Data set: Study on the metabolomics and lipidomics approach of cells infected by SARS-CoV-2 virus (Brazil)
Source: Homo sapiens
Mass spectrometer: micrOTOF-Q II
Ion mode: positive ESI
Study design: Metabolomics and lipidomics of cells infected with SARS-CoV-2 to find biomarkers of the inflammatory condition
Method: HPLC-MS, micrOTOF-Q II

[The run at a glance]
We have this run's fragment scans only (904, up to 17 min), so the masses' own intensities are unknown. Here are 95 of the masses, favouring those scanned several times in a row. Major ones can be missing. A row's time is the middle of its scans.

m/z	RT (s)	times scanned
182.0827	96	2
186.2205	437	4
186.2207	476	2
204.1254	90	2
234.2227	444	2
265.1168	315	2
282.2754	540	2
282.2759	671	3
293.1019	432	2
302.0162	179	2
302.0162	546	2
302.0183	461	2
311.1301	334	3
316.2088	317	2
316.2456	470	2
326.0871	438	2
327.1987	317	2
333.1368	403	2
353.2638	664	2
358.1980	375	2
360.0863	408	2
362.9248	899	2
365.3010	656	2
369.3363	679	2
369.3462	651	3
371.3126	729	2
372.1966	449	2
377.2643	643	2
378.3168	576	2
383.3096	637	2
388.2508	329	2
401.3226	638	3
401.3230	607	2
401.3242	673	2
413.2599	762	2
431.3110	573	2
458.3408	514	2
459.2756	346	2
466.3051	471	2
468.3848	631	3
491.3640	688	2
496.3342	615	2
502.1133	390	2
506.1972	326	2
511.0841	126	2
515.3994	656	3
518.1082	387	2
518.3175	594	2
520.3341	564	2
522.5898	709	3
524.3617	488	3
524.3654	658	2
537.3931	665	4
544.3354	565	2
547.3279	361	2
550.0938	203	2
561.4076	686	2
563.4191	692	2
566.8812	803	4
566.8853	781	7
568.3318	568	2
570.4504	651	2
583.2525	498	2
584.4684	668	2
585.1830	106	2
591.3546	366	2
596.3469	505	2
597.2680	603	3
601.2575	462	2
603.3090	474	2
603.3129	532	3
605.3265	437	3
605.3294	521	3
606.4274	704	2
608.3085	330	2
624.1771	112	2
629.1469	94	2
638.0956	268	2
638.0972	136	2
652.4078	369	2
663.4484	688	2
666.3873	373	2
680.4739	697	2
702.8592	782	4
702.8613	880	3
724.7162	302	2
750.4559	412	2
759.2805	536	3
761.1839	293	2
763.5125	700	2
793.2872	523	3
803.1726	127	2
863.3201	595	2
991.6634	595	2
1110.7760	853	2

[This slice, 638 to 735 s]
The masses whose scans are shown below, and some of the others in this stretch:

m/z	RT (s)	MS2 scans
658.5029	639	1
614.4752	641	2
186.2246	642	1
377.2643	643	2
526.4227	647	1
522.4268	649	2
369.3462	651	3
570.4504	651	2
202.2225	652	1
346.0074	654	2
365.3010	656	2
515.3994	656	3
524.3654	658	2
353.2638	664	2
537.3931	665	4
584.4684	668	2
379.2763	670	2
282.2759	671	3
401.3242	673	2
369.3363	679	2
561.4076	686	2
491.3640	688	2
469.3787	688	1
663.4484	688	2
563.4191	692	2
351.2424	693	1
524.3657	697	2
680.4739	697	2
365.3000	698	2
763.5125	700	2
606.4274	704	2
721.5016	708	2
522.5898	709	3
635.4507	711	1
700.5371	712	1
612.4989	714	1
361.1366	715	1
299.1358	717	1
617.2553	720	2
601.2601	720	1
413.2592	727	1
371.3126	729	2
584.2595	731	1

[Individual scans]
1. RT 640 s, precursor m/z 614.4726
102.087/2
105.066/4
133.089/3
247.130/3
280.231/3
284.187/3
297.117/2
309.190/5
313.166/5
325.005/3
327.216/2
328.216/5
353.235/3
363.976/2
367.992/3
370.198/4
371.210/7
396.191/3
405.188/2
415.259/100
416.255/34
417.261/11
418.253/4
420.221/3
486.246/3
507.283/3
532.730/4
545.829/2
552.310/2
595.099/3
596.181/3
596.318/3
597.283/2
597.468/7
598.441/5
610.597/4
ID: Ion formula probably C38H64NO5+. Much of the strong signal is not assigned to this ion.

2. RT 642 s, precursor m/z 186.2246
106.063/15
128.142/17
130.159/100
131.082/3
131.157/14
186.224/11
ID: No formula scored well. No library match.

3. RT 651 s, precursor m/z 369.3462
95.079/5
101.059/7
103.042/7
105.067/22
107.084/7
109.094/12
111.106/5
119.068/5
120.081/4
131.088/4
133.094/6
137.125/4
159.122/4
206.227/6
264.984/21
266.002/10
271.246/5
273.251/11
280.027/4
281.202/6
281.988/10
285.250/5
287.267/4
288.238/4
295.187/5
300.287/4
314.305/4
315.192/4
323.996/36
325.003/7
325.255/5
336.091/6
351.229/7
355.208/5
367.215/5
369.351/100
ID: By mass alone: 159.122 C6H15N4O+, 120.081 C8H10N+. No formula scored well. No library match.

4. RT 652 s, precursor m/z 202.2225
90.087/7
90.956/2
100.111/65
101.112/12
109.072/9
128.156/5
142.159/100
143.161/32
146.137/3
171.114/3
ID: No formula scored well. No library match.

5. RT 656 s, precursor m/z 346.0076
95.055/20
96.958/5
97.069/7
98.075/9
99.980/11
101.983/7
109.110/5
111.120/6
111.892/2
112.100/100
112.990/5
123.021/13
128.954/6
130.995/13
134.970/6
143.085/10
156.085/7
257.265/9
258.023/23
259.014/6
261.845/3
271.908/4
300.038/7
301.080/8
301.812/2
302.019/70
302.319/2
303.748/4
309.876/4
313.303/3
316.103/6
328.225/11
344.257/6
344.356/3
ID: Mass differences fit CO2 to 302.019. By mass alone: 143.085 C11H11+. No formula scored well. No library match.

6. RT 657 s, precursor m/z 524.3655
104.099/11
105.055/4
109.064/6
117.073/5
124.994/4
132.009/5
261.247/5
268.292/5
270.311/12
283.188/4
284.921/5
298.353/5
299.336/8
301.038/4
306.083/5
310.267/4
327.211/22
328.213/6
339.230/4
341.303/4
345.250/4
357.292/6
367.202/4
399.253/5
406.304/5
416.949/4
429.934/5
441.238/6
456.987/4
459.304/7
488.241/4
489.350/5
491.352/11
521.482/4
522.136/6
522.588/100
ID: Ion formula probably C26H55NO7P+. This scan alone may not settle the call. Much of the strong signal is not assigned to this ion.

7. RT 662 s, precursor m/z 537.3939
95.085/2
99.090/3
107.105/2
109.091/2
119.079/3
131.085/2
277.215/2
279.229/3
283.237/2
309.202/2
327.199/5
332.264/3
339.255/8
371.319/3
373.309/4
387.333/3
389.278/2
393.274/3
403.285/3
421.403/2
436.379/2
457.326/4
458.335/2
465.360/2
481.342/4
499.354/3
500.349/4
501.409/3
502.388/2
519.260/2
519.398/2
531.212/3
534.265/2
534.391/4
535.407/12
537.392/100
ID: By mass alone: 131.085 C10H11+, 99.090 C5H11N2+, 95.085 C7H11+. No formula scored well. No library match.

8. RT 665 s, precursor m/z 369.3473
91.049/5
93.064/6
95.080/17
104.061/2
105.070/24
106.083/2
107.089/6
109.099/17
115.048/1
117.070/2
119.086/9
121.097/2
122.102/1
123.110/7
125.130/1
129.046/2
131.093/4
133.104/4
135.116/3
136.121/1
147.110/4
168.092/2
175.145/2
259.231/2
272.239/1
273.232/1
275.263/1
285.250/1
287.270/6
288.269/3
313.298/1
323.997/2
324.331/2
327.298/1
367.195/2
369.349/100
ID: By mass alone: 119.086 C9H11+, 117.070 C9H9+, 105.070 C8H9+. No formula scored well. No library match.

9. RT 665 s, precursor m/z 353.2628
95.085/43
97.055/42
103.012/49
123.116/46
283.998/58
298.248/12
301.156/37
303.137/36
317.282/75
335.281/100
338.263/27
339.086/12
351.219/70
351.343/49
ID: By mass alone: 123.116 C9H15+, 95.085 C7H11+. No formula scored well. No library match.

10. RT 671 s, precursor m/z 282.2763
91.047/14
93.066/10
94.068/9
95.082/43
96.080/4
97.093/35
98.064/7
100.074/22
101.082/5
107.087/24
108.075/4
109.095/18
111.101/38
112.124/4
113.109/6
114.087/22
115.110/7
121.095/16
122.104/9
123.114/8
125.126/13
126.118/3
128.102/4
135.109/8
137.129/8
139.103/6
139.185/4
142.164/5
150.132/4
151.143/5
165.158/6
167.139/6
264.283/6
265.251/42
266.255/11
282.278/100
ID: Ion formula probably C18H36NO+. Much of the strong signal is not assigned to this ion.

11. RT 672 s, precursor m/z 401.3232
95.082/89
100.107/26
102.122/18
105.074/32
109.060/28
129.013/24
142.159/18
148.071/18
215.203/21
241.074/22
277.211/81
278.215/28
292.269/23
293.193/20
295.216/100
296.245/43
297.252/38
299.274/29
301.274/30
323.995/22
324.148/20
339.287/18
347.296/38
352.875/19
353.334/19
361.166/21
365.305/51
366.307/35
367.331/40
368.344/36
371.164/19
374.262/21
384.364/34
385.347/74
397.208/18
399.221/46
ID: Mass differences fit 2 H2O to 365.305. By mass alone: 142.159 C9H20N+. No formula scored well. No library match.

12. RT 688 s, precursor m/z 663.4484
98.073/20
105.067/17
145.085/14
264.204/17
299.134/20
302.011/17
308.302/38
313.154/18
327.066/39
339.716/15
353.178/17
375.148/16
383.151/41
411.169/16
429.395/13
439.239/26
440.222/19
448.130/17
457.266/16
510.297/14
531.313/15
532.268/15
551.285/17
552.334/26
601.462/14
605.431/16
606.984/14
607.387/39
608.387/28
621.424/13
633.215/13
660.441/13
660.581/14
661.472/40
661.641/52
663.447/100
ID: Ion formula probably C42H64O4P+. This scan alone may not settle the call. Much of the strong signal is not assigned to this ion.

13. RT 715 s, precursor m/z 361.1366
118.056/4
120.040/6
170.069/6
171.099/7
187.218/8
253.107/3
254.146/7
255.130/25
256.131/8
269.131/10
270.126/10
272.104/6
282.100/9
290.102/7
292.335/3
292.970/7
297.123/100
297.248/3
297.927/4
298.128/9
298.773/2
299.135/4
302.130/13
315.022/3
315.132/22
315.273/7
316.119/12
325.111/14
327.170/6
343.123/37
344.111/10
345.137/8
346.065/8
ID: Likely formula C18H20N2O6 ([M+H]+, ion C18H21N2O6+). Confidence 0.81.
Peak assignments: 290.102 C15H16NO5+ loss of C3H5NO | 297.123 C17H17N2O3+ loss of CH2O2 + H2O | 315.132 C17H19N2O4+ loss of CH2O2 | 344.111 C18H18NO6+ loss of NH3

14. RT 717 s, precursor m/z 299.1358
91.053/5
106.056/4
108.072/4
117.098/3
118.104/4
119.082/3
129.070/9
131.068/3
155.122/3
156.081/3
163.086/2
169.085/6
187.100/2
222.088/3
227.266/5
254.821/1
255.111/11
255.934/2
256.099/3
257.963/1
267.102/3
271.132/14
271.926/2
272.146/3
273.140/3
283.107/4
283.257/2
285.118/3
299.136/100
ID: By mass alone: 156.081 C11H10N+, 129.070 C10H9+. Formula candidates: C17H19N2O3+, score 0.26. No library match.

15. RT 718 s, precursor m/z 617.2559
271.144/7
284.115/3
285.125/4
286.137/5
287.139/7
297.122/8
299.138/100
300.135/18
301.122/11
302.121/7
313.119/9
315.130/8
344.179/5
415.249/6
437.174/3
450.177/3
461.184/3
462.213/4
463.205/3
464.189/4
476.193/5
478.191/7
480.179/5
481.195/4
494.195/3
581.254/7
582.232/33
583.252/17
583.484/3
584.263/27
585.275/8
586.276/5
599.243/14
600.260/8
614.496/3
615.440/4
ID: Ion formula probably C33H37N4O8+. Confidence 0.89. Likely class: Tetrapyrroles and derivatives.
Peak assignments: 271.144 C16H19N2O2+ | 285.125 C21H17O+ | 286.137 C12H20N3O5+ | 287.139 C16H19N2O3+ | 297.122 C17H17N2O3+ | 299.138 C17H19N2O3+ | 301.122 C21H17O2+ | 344.179 C15H26N3O6+ | 476.193 C30H26N3O3+ | 478.191 C26H28N3O6+ | 480.179 C30H26NO5+ | 599.243 C33H35N4O7+ loss of H2O

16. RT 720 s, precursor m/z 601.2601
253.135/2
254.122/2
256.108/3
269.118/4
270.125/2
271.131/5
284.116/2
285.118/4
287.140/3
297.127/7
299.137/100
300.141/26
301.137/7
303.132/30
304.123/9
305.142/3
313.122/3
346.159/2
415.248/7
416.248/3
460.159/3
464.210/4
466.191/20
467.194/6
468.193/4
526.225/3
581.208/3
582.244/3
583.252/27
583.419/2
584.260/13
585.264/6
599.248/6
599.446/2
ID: Likely formula C33H36N4O7 ([M+H]+, ion C33H37N4O7+). Confidence 0.84. Likely class: Tetrapyrroles and derivatives.
Peak assignments: 271.131 C17H19O3+ | 285.118 C11H17N4O5+ | 297.127 C22H17O+ | 299.137 C17H19N2O3+ | 301.137 C13H21N2O6+ | 303.132 C16H19N2O4+ | 583.252 C33H35N4O6+ loss of H2O | 584.260 C33H36N4O6+•

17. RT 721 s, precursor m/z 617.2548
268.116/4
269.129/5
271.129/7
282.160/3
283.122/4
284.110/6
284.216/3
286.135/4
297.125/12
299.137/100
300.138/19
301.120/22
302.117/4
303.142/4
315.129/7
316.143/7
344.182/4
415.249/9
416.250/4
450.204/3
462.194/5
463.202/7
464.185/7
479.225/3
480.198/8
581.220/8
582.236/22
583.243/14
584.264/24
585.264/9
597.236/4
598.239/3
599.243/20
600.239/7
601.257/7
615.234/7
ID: Ion formula probably C33H37N4O8+. Confidence 0.82. Likely class: Tetrapyrroles and derivatives.
Peak assignments: 268.116 C13H18NO5+ | 269.129 C16H17N2O2+ | 271.129 C12H19N2O5+ | 297.125 C22H17O+ | 299.137 C17H19N2O3+ | 301.120 C21H17O2+ | 302.117 C20H16NO2+ | 315.129 C12H19N4O6+ | 316.143 C20H18N3O+ | 464.185 C30H26NO4+ | 480.198 C27H30NO7+ | 599.243 C33H35N4O7+ loss of H2O

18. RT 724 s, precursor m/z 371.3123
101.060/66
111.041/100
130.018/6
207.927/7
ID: Ion formula probably C22H43O4+. Much of the strong signal is not assigned to this ion.

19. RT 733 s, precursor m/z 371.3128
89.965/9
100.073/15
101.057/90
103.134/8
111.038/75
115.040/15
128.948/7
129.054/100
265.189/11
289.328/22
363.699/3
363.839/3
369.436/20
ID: Ion formula probably C22H43O4+. This scan alone may not settle the call. Much of the strong signal is not assigned to this ion.

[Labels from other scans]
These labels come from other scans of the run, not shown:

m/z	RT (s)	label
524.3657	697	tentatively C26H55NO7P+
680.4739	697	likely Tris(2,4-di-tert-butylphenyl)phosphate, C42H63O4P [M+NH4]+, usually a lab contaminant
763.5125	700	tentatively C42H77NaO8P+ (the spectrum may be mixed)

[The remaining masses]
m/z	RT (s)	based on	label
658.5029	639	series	probably a PEG-type polymer or detergent, in a series 44.026 Da apart in neutral mass
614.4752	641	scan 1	tentatively C38H64NO5+ (the spectrum may be mixed), in a PEG-type series, so probably a contaminant
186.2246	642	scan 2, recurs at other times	unknown (perhaps background, or a peak's tail)
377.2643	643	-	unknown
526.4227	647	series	probably a PEG-type polymer or detergent, in a series 44.026 Da apart in neutral mass
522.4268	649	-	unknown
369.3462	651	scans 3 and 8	unknown
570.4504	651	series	probably a PEG-type polymer or detergent, in a series 44.026 Da apart in neutral mass
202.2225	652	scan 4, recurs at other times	unknown (perhaps background, or a peak's tail)
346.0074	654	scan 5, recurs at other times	unknown (perhaps background, or a peak's tail)
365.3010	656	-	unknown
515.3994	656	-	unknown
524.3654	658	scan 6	tentatively C26H55NO7P+ (the spectrum may be mixed)
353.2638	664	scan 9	unknown
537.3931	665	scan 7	unknown
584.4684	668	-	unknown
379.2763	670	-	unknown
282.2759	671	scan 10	tentatively C18H36NO+ (the spectrum may be mixed)
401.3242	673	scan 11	unknown
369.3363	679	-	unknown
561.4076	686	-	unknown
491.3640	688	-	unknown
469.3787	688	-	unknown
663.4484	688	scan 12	tentatively C42H64O4P+ (the spectrum may be mixed)
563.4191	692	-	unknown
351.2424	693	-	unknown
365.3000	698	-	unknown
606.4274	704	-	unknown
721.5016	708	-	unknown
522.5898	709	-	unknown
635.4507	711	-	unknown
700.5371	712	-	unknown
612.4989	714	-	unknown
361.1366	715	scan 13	probably C18H20N2O6 [M+H]+
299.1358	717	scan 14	unknown
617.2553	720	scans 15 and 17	tentatively C33H37N4O8+
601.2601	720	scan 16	probably C33H36N4O7 [M+H]+
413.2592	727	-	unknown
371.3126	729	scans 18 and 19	tentatively C22H43O4+ (the spectrum may be mixed)
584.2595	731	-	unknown